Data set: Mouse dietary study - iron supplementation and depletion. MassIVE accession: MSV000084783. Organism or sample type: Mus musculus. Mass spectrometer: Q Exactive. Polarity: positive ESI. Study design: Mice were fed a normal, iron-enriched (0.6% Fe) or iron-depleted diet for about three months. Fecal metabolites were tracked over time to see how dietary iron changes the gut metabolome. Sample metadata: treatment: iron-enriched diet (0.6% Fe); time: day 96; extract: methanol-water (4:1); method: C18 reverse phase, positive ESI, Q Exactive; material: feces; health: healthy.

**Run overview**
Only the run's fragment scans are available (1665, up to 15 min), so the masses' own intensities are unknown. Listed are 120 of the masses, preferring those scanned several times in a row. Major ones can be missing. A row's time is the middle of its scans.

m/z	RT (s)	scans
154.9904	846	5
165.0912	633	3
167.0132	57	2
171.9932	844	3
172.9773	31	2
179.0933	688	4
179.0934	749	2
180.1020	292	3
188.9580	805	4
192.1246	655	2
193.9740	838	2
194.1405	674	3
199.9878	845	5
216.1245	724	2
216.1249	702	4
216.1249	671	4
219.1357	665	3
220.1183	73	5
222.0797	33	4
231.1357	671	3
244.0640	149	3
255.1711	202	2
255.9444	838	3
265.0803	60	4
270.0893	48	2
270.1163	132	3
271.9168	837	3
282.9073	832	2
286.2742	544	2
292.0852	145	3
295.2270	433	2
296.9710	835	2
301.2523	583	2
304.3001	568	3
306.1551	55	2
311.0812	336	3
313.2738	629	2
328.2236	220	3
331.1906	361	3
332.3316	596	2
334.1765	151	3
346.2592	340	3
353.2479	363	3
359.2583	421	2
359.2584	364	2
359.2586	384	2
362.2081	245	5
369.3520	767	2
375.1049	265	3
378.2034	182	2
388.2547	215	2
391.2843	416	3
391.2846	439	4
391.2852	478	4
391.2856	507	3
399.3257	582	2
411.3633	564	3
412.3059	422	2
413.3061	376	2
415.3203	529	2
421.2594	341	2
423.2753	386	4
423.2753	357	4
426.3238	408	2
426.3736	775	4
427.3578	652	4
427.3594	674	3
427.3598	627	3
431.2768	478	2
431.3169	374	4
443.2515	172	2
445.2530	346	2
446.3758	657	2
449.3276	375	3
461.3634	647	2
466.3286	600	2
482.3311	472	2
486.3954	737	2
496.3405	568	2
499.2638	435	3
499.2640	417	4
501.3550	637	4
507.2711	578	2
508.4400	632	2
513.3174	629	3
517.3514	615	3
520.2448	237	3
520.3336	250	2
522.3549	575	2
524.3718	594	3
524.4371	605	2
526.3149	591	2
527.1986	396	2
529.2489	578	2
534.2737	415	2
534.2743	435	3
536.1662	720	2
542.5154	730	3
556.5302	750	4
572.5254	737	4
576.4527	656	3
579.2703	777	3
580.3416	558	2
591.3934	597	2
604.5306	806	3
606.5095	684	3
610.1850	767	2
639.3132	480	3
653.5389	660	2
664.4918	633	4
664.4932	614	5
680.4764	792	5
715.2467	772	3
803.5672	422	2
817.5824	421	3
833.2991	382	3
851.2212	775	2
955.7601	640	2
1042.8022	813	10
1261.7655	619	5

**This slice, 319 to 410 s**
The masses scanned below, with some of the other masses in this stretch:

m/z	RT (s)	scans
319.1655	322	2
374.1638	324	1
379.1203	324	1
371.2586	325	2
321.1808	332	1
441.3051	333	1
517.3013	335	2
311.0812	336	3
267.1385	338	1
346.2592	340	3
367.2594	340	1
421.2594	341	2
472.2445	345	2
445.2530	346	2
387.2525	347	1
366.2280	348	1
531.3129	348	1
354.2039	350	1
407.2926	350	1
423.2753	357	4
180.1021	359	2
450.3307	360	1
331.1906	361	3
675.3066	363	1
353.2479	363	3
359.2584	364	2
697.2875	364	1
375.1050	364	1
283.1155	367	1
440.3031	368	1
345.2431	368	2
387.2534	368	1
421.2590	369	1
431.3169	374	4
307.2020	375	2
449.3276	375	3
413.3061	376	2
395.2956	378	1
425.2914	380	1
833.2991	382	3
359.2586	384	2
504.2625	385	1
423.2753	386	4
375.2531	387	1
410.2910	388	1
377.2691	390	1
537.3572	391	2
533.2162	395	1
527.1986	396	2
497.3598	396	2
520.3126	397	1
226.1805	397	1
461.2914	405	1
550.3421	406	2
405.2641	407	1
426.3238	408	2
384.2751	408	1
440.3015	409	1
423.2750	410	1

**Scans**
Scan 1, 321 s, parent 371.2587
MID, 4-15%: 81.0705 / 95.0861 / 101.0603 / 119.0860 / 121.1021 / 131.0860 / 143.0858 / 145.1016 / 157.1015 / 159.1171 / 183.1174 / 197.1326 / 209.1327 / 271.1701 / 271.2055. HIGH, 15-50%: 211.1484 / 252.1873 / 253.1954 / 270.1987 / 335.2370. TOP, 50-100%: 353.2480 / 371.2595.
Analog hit: 3a,4b,7a-trihydroxy-5b-cholanoic acid | CC(CCC(=O)O)C1CCC2C3C(O)CC4C(O)C(O)CCC4(C)C3CCC12C | [M+H-2H2O]+ | delta -2.0157 | -H2. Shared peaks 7, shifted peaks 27. That gives C24H35O3+. The scaffold is a hypothesis.
Peaks: m/z 95.0861 C7H11+; m/z 119.0860 C9H11+; m/z 121.1021 C9H13+; m/z 131.0860 C10H11+; m/z 143.0858 C11H11+; m/z 145.1016 C11H13+; m/z 157.1015 C12H13+; m/z 159.1171 C12H15+; m/z 183.1174 C14H15+; m/z 197.1326 C15H17+; m/z 209.1327 C16H17+; m/z 211.1484 C16H19+; m/z 252.1873 C19H24+•; m/z 253.1954 C19H25+; m/z 335.2370 C24H31O+; m/z 353.2480 C24H33O2+; m/z 371.2595 precursor

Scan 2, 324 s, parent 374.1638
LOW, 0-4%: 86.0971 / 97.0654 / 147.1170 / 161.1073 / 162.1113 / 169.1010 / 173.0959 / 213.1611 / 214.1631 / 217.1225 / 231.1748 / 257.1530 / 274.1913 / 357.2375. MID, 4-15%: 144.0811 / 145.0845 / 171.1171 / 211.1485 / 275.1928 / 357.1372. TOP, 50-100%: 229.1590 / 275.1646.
C17H28NO6S+; most likely C17H24O6S as [M+NH4]+. No structure assigned. Estimated probability 0.90.
Peaks: m/z 171.1171 C13H15+; m/z 211.1485 C16H19+; m/z 229.1590 C16H21O+; m/z 275.1646 C17H23O3+; m/z 357.1372 C17H25O6S+

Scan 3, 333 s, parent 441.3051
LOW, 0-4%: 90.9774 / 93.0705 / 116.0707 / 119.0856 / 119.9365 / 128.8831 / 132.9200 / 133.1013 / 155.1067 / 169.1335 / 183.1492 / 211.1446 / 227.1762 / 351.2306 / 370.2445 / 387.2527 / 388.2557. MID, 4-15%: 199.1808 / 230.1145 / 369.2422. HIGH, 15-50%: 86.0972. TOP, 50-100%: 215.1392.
C22H41N4O5+; most likely C22H40N4O5 as [M+H]+. No structure assigned. Estimated probability 0.97.
Ranked candidates for C22H40N4O5 [M+H]+: CC(C)CC(N)C(=O)NC(CC(C)C)C(=O)N1CCCC1C(=O)NC(C(=O)O)C(C)C (in silico) 0.05; CCC(C)C(NC(=O)C(N)CC(C)C)C(=O)N1CCCC1C(=O)NC(C(=O)O)C(C)C (in silico) 0.03; CCC(C)C(N)C(=O)NC(CC(C)C)C(=O)N1CCCC1C(=O)NC(C(=O)O)C(C)C (in silico) 0.03; none of these 0.89
Peaks: m/z 86.0972 C5H12N+; m/z 199.1808 C11H23N2O+; m/z 215.1392 C10H19N2O3+; m/z 230.1145 C9H16N3O4+

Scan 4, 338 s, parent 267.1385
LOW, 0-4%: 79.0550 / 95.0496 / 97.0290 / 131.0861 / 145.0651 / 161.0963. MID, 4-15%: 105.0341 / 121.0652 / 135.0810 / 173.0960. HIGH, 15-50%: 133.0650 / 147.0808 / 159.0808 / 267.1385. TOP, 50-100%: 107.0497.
Composition C18H19O2+; not identified further. Estimated probability 1.00.
Peaks: m/z 105.0341 C7H5O+; m/z 107.0497 C7H7O+; m/z 121.0652 C8H9O+; m/z 133.0650 C9H9O+; m/z 135.0810 C9H11O+; m/z 147.0808 C10H11O+; m/z 159.0808 C11H11O+; m/z 173.0960 C12H13O+; m/z 267.1385 precursor

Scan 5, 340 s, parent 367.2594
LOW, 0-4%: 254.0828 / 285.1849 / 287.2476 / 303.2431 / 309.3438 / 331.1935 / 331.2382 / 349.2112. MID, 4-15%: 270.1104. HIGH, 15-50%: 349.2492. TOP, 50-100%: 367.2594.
C20H35N2O4+; most likely C20H34N2O4 as [M+H]+. No structure assigned. Estimated probability 0.95.
Ranked candidates for C20H34N2O4 [M+H]+: CCCCCCC1CCC2(NC(=O)NC2=O)C1CCCCCCC(=O)O 0.46; none of these 0.54
Peaks: m/z 285.1849 C19H25O2+; m/z 303.2431 C19H31N2O+; m/z 331.2382 C20H31N2O2+; m/z 349.2492 C20H33N2O3+; m/z 367.2594 precursor

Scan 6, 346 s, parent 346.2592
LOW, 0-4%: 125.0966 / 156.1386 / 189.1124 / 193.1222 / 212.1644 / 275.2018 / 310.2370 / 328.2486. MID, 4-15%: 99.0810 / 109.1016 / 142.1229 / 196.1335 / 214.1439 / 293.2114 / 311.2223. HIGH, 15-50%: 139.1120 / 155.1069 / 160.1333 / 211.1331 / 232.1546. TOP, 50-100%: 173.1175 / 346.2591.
C18H36NO5+; most likely C18H35NO5 as [M+H]+. No structure assigned. Estimated probability 0.88.
Peaks: m/z 99.0810 C6H11O+; m/z 109.1016 C8H13+; m/z 125.0966 C8H13O+; m/z 139.1120 C9H15O+; m/z 142.1229 C8H16NO+; m/z 155.1069 C9H15O2+; m/z 156.1386 C9H18NO+; m/z 160.1333 C8H18NO2+; m/z 173.1175 C9H17O3+; m/z 189.1124 C9H17O4+; m/z 212.1644 C12H22NO2+; m/z 214.1439 C11H20NO3+; m/z 232.1546 C11H22NO4+; m/z 275.2018 C18H27O2+; m/z 293.2114 C18H29O3+; m/z 311.2223 C18H31O4+; m/z 328.2486 C18H34NO4+; m/z 346.2591 precursor

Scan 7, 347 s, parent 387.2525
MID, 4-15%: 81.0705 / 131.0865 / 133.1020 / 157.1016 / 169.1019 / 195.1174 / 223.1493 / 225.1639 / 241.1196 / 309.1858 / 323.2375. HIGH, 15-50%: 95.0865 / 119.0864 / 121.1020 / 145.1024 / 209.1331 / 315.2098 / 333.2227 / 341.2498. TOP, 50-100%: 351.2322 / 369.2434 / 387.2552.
Composition C24H35O4+; not identified further. Estimated probability 0.99. Class: Steroids and steroid derivatives.
Peaks: m/z 81.0705 C6H9+; m/z 95.0865 C7H11+; m/z 119.0864 C9H11+; m/z 121.1020 C9H13+; m/z 131.0865 C10H11+; m/z 133.1020 C10H13+; m/z 145.1024 C11H13+; m/z 157.1016 C12H13+; m/z 169.1019 C13H13+; m/z 195.1174 C15H15+; m/z 209.1331 C16H17+; m/z 223.1493 C17H19+; m/z 225.1639 C17H21+; m/z 309.1858 C21H25O2+; m/z 323.2375 C23H31O+; m/z 333.2227 C24H29O+; m/z 341.2498 C23H33O2+; m/z 351.2322 C24H31O2+; m/z 369.2434 C24H33O3+; m/z 387.2552 precursor

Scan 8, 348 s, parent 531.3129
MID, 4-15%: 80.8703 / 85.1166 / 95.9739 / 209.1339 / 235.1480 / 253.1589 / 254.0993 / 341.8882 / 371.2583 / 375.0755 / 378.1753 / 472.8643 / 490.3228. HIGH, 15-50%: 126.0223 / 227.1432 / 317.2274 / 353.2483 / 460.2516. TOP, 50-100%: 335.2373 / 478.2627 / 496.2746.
C26H47N2O7S+; most likely C26H43NO7S as [M+NH4]+. No structure assigned. Estimated probability 0.92.
Ranked candidates for C26H43NO7S [M+NH4]+: CC(CCC(=O)NCCS(=O)(=O)O)C1CCC2C3C(=O)C(O)C4CC(O)CCC4(C)C3CCC12C (in silico) 0.14; 7-oxo-taurodeoxycholate, CC(CCC(=O)NCCS(=O)(=O)O)C1CCC2C3C(=O)CC4CC(O)CCC4(C)C3CC(O)C12C 0.14; none of these 0.72
Peaks: m/z 126.0223 C2H8NO3S+; m/z 209.1339 C16H17+; m/z 227.1432 C16H19O+; m/z 371.2583 C24H35O3+; m/z 460.2516 C26H38NO4S+; m/z 478.2627 C26H40NO5S+; m/z 496.2746 C26H42NO6S+

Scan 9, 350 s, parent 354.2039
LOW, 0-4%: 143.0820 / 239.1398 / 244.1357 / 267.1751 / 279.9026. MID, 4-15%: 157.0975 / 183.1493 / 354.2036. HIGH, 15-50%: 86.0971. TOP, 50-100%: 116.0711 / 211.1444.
Tentative composition C17H28N3O5+. A better scan would help confirm this. Estimated probability 0.69.
Peaks: m/z 86.0971 C5H12N+; m/z 116.0711 C5H10NO2+; m/z 157.0975 C7H13N2O2+; m/z 183.1493 C10H19N2O+; m/z 211.1444 C11H19N2O2+; m/z 354.2036 precursor

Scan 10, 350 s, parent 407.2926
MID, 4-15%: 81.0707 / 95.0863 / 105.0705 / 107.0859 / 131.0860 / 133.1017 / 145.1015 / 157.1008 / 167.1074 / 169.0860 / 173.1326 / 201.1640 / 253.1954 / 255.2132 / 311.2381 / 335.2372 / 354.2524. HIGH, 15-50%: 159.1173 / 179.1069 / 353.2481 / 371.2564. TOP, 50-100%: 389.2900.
By mass alone: 173.1326 C13H17+, 159.1173 C12H15+, 145.1015 C11H13+, 133.1017 C10H13+, 131.0860 C10H11+, 107.0859 C8H11+, 105.0705 C8H9+, 95.0863 C7H11+, 81.0707 C6H9+. No confident formula. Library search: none.

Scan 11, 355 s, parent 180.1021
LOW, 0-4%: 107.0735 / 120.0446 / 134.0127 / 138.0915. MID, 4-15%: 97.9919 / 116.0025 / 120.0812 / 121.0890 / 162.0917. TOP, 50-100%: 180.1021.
Composition C10H14NO2+; not identified further. Estimated probability 0.99.
Peaks: m/z 120.0446 C7H6NO+; m/z 120.0812 C8H10N+; m/z 121.0890 C8H11N+•; m/z 138.0915 C8H12NO+; m/z 162.0917 C10H12NO+; m/z 180.1021 precursor

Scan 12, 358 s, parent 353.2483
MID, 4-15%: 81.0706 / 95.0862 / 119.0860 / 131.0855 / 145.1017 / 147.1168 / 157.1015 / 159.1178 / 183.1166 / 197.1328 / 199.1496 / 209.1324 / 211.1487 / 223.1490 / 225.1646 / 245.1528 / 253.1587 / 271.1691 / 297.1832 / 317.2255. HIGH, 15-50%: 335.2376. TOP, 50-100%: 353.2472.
Composition C24H33O2+; not identified further. Possibly formed in the source. Estimated probability 0.99.
Peaks: m/z 81.0706 C6H9+; m/z 95.0862 C7H11+; m/z 119.0860 C9H11+; m/z 131.0855 C10H11+; m/z 145.1017 C11H13+; m/z 147.1168 C11H15+; m/z 157.1015 C12H13+; m/z 159.1178 C12H15+; m/z 183.1166 C14H15+; m/z 197.1328 C15H17+; m/z 199.1496 C15H19+; m/z 209.1324 C16H17+; m/z 211.1487 C16H19+; m/z 223.1490 C17H19+; m/z 225.1646 C17H21+; m/z 253.1587 C18H21O+; m/z 271.1691 C18H23O2+; m/z 335.2376 C24H31O+; m/z 353.2472 precursor

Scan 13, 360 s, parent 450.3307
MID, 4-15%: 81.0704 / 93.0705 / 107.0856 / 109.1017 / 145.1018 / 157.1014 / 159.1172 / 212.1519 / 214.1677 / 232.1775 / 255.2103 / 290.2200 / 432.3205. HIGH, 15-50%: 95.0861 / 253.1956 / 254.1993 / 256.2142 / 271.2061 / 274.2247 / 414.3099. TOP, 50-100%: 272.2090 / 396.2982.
Tentative composition C27H45O5+. What was isolated is the M+1 isotope of that ion.

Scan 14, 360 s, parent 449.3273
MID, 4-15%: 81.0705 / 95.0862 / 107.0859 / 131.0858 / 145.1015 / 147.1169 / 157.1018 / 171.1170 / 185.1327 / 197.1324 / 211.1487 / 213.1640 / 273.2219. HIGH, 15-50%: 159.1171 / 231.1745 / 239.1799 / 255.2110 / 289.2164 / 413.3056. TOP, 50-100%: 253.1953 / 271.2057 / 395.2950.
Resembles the [M+H-H2O]+ spectrum of 2b-Hydroxycholate (CC(CCC(=O)O)C1CCC2C3C(O)CC4CC(O)C(O)CC4(C)C3CC(O)C12C, m/z 407.2792); the precursor differs by +C3H6. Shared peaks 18, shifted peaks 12. That gives C27H45O5+. The link is tentative.
Peaks: m/z 95.0862 C7H11+; m/z 107.0859 C8H11+; m/z 131.0858 C10H11+; m/z 145.1015 C11H13+; m/z 147.1169 C11H15+; m/z 157.1018 C12H13+; m/z 159.1171 C12H15+; m/z 171.1170 C13H15+; m/z 185.1327 C14H17+; m/z 197.1324 C15H17+; m/z 211.1487 C16H19+; m/z 213.1640 C16H21+; m/z 239.1799 C18H23+; m/z 255.2110 C19H27+; m/z 271.2057 C19H27O+; m/z 289.2164 C19H29O2+; m/z 395.2950 C27H39O2+; m/z 413.3056 C27H41O3+

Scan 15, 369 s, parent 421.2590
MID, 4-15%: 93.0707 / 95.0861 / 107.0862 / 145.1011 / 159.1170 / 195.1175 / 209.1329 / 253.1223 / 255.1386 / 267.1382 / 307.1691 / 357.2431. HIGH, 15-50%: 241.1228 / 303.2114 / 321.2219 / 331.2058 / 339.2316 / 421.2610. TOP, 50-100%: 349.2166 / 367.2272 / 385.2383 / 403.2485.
Composition C24H37O6+; not identified further. Estimated probability 1.00.
Peaks: m/z 93.0707 C7H9+; m/z 95.0861 C7H11+; m/z 107.0862 C8H11+; m/z 145.1011 C11H13+; m/z 159.1170 C12H15+; m/z 195.1175 C15H15+; m/z 209.1329 C16H17+; m/z 303.2114 C23H27+; m/z 307.1691 C21H23O2+; m/z 321.2219 C23H29O+; m/z 331.2058 C24H27O+; m/z 339.2316 C23H31O2+; m/z 349.2166 C24H29O2+; m/z 357.2431 C23H33O3+; m/z 367.2272 C24H31O3+; m/z 385.2383 C24H33O4+; m/z 403.2485 C24H35O5+; m/z 421.2610 precursor

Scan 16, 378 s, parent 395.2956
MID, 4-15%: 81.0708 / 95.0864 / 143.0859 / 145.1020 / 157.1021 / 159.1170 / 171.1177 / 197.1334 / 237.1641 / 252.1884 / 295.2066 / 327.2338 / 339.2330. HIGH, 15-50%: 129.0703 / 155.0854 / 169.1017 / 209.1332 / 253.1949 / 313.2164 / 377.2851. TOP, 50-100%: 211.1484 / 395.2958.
Composition C27H39O2+; not identified further. Estimated probability 0.99.
Peaks: m/z 81.0708 C6H9+; m/z 95.0864 C7H11+; m/z 129.0703 C10H9+; m/z 143.0859 C11H11+; m/z 145.1020 C11H13+; m/z 155.0854 C12H11+; m/z 157.1021 C12H13+; m/z 159.1170 C12H15+; m/z 169.1017 C13H13+; m/z 171.1177 C13H15+; m/z 197.1334 C15H17+; m/z 209.1332 C16H17+; m/z 211.1484 C16H19+; m/z 237.1641 C18H21+; m/z 252.1884 C19H24+•; m/z 253.1949 C19H25+; m/z 295.2066 C21H27O+; m/z 313.2164 C21H29O2+; m/z 327.2338 C22H31O2+; m/z 339.2330 C23H31O2+; m/z 377.2851 C27H37O+; m/z 395.2958 precursor

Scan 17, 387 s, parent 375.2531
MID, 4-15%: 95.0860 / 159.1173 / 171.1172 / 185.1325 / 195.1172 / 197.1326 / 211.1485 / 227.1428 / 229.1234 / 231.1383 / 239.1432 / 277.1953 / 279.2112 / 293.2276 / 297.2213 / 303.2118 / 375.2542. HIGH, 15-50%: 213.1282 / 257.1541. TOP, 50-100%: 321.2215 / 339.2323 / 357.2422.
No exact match. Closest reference: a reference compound, CC(C=CC(=O)O)C1CCC2C3C(O)C(O)C4CC(O)CCC4(C)C3CCC12C ([M+H-H2O]+ 389.2686), shifted by -14.0157 (-CH2). 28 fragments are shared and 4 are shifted. Ion formula C23H35O4+. Treat the relationship as a lead only.
Peaks: m/z 159.1173 C12H15+; m/z 171.1172 C13H15+; m/z 185.1325 C14H17+; m/z 195.1172 C15H15+; m/z 197.1326 C15H17+; m/z 211.1485 C16H19+; m/z 213.1282 C15H17O+; m/z 229.1234 C15H17O2+; m/z 231.1383 C15H19O2+; m/z 257.1541 C17H21O2+; m/z 277.1953 C21H25+; m/z 279.2112 C21H27+; m/z 293.2276 C22H29+; m/z 297.2213 C21H29O+; m/z 303.2118 C23H27+; m/z 321.2215 C23H29O+; m/z 339.2323 C23H31O2+; m/z 357.2422 C23H33O3+; m/z 375.2542 precursor

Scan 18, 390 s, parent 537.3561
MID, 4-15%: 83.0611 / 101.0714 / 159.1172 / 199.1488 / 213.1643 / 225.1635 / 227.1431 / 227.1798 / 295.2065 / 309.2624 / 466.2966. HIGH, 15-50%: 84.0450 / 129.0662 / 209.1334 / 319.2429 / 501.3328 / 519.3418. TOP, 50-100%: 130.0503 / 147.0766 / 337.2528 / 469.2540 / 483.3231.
Gln-CA, C29H48N2O7, [M+H]+, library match (level 2). SMILES CC(CCC(=O)NC(CCC(N)=O)C(=O)O)C1CCC2C3C(O)CC4CC(O)CCC4(C)C3CC(O)C12C.
Peaks: m/z 83.0611 C4H7N2+; m/z 84.0450 C4H6NO+; m/z 101.0714 C4H9N2O+; m/z 129.0662 C5H9N2O2+; m/z 130.0503 C5H8NO3+; m/z 147.0766 C5H11N2O3+; m/z 159.1172 C12H15+; m/z 199.1488 C15H19+; m/z 209.1334 C16H17+; m/z 213.1643 C16H21+; m/z 227.1431 C16H19O+; m/z 227.1798 C17H23+; m/z 295.2065 C21H27O+; m/z 466.2966 C29H40NO4+; m/z 483.3231 C29H43N2O4+; m/z 501.3328 C29H45N2O5+

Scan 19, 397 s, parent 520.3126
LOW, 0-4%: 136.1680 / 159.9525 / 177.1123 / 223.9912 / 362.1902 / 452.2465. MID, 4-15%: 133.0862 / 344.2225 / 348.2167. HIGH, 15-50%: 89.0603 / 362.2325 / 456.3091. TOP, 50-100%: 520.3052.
By mass alone: 133.0862 C6H13O3+, 89.0603 C4H9O2+. No confident formula. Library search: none.

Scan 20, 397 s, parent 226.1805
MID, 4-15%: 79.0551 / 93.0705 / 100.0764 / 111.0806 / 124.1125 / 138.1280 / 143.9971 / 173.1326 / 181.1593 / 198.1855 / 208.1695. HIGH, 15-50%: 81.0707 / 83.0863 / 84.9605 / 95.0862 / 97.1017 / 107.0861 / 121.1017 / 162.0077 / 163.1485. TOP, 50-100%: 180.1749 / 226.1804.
Composition C13H24NO2+; not identified further. Estimated probability 1.00.
Ranked candidates: 13-amino-13-oxotridecanoic acid, NC(=O)CCCCCCCCCCCC(=O)O as [M+H-H2O]+ (in silico) 0.09; azacyclotetradecane-2,14-dione, O=C1CCCCCCCCCCCC(=O)N1 as [M+H]+ 0.03; 12-(methylamino)-12-oxododecanoic acid, CNC(=O)CCCCCCCCCCC(=O)O as [M+H-H2O]+ 0.03; none of these 0.85
Peaks: m/z 79.0551 C6H7+; m/z 81.0707 C6H9+; m/z 83.0863 C6H11+; m/z 93.0705 C7H9+; m/z 95.0862 C7H11+; m/z 97.1017 C7H13+; m/z 100.0764 C5H10NO+; m/z 107.0861 C8H11+; m/z 111.0806 C7H11O+; m/z 121.1017 C9H13+; m/z 124.1125 C8H14N+; m/z 138.1280 C9H16N+; m/z 163.1485 C12H19+; m/z 173.1326 C13H17+; m/z 180.1749 C12H22N+; m/z 181.1593 C12H21O+; m/z 198.1855 C12H24NO+; m/z 208.1695 C13H22NO+; m/z 226.1804 precursor

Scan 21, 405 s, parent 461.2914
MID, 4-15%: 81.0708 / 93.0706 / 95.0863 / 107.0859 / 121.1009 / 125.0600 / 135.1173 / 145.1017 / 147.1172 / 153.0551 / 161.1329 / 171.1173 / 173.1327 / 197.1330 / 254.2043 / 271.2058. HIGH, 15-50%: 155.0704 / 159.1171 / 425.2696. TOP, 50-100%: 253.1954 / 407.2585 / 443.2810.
Composition C27H41O6+; not identified further. Estimated probability 0.99.
Peaks: m/z 81.0708 C6H9+; m/z 93.0706 C7H9+; m/z 95.0863 C7H11+; m/z 107.0859 C8H11+; m/z 121.1009 C9H13+; m/z 125.0600 C7H9O2+; m/z 135.1173 C10H15+; m/z 145.1017 C11H13+; m/z 147.1172 C11H15+; m/z 153.0551 C8H9O3+; m/z 155.0704 C8H11O3+; m/z 159.1171 C12H15+; m/z 161.1329 C12H17+; m/z 171.1173 C13H15+; m/z 173.1327 C13H17+; m/z 197.1330 C15H17+; m/z 253.1954 C19H25+; m/z 254.2043 C19H26+•; m/z 271.2058 C19H27O+; m/z 407.2585 C27H35O3+; m/z 425.2696 C27H37O4+; m/z 443.2810 C27H39O5+

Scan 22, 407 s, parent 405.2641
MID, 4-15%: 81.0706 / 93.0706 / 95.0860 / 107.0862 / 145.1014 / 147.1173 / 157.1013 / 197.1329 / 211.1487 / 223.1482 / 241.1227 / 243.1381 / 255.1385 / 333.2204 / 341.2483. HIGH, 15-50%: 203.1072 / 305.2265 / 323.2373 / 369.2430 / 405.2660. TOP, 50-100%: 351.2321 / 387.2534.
[M+H]+ of 3a-7,12-diketo-cholanic-acid (C24H36O5); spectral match. CC(CCC(=O)O)C1CCC2C3C(=O)CC4CC(O)CCC4(C)C3CC(=O)C12C.
Peaks: m/z 93.0706 C7H9+; m/z 95.0860 C7H11+; m/z 107.0862 C8H11+; m/z 145.1014 C11H13+; m/z 147.1173 C11H15+; m/z 157.1013 C12H13+; m/z 197.1329 C15H17+; m/z 211.1487 C16H19+; m/z 243.1381 C16H19O2+; m/z 305.2265 C23H29+; m/z 323.2373 C23H31O+; m/z 341.2483 C23H33O2+; m/z 351.2321 C24H31O2+; m/z 369.2430 C24H33O3+; m/z 387.2534 C24H35O4+; m/z 405.2660 precursor

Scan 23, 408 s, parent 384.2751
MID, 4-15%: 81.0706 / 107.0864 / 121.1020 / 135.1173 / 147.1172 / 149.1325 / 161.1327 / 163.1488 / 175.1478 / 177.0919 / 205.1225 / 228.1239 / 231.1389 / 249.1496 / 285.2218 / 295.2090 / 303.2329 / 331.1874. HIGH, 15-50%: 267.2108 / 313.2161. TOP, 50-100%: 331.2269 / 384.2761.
C21H38NO5+; most likely C21H34O5 as [M+NH4]+. No structure assigned. Estimated probability 0.80.
Peaks: m/z 81.0706 C6H9+; m/z 107.0864 C8H11+; m/z 121.1020 C9H13+; m/z 135.1173 C10H15+; m/z 147.1172 C11H15+; m/z 149.1325 C11H17+; m/z 161.1327 C12H17+; m/z 163.1488 C12H19+; m/z 175.1478 C13H19+; m/z 177.0919 C11H13O2+; m/z 205.1225 C13H17O2+; m/z 228.1239 C11H18NO4+; m/z 267.2108 C20H27+; m/z 285.2218 C20H29O+; m/z 303.2329 C20H31O2+; m/z 313.2161 C21H29O2+; m/z 331.2269 C21H31O3+; m/z 384.2761 precursor

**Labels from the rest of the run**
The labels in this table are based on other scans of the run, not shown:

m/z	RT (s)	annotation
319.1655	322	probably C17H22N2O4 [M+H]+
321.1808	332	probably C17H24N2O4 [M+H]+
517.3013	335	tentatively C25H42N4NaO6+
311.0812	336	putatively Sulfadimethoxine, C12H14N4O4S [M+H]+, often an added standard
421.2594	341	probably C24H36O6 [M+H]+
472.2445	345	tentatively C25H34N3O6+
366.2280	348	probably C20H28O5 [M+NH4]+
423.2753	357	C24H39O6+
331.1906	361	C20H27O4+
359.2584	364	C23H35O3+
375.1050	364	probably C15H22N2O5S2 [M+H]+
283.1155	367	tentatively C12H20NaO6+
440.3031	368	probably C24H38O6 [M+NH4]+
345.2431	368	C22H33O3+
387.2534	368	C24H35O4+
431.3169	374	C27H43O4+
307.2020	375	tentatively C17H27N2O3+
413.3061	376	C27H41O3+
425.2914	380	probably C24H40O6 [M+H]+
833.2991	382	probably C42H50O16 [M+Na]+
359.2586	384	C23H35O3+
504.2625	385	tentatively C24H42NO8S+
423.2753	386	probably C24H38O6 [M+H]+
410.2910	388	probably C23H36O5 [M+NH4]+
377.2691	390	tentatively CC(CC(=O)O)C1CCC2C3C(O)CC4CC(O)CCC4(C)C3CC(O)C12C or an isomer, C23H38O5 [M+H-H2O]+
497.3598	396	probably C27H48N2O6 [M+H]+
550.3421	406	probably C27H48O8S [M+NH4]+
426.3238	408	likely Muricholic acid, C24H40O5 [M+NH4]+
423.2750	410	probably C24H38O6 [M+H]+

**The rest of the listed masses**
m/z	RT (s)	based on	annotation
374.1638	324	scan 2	probably C17H24O6S [M+NH4]+
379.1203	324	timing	probably [M+Na]+ of the molecule that gives 374.1638 (C17H24O6S)
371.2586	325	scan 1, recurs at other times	C24H35O3+ (perhaps background, or a peak's tail)
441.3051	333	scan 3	probably C22H40N4O5 [M+H]+
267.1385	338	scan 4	C18H19O2+
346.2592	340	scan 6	probably C18H35NO5 [M+H]+
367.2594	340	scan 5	probably C20H34N2O4 [M+H]+
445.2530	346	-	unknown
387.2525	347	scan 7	C24H35O4+
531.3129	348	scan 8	probably C26H43NO7S [M+NH4]+
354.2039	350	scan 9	tentatively C17H28N3O5+
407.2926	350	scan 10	unknown
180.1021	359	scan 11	C10H14NO2+
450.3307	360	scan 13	perhaps an isotope peak of C27H45O5+
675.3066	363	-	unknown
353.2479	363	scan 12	C24H33O2+
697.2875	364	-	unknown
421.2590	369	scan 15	C24H37O6+
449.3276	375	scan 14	C27H45O5+
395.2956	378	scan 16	C27H39O2+
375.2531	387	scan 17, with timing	probably [M+H-H2O]+ of the molecule that gives 410.2910 (C23H36O5)
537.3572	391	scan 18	putatively Gln-CA, C29H48N2O7 [M+H]+
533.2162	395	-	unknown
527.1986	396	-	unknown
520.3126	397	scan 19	unknown
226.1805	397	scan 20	C13H24NO2+
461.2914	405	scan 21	C27H41O6+
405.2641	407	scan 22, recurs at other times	putatively 3a-7,12-diketo-cholanic-acid, C24H36O5 [M+H]+ (perhaps background, or a peak's tail)
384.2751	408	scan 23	probably C21H34O5 [M+NH4]+
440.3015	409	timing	probably [M+NH4]+ of the molecule that gives 423.2750 (C24H38O6)

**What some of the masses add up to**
- At 324 s, 2 masses probably come from one molecule, C17H24O6S: 374.1638 [M+NH4]+ and 379.1203 [M+Na]+.
- At 388 s, 2 masses probably come from one molecule, C23H36O5: 410.2910 [M+NH4]+ and 375.2531 [M+H-H2O]+.
- At 410 s, 2 masses probably come from one molecule, C24H38O6: 423.2750 [M+H]+ and 440.3015 [M+NH4]+.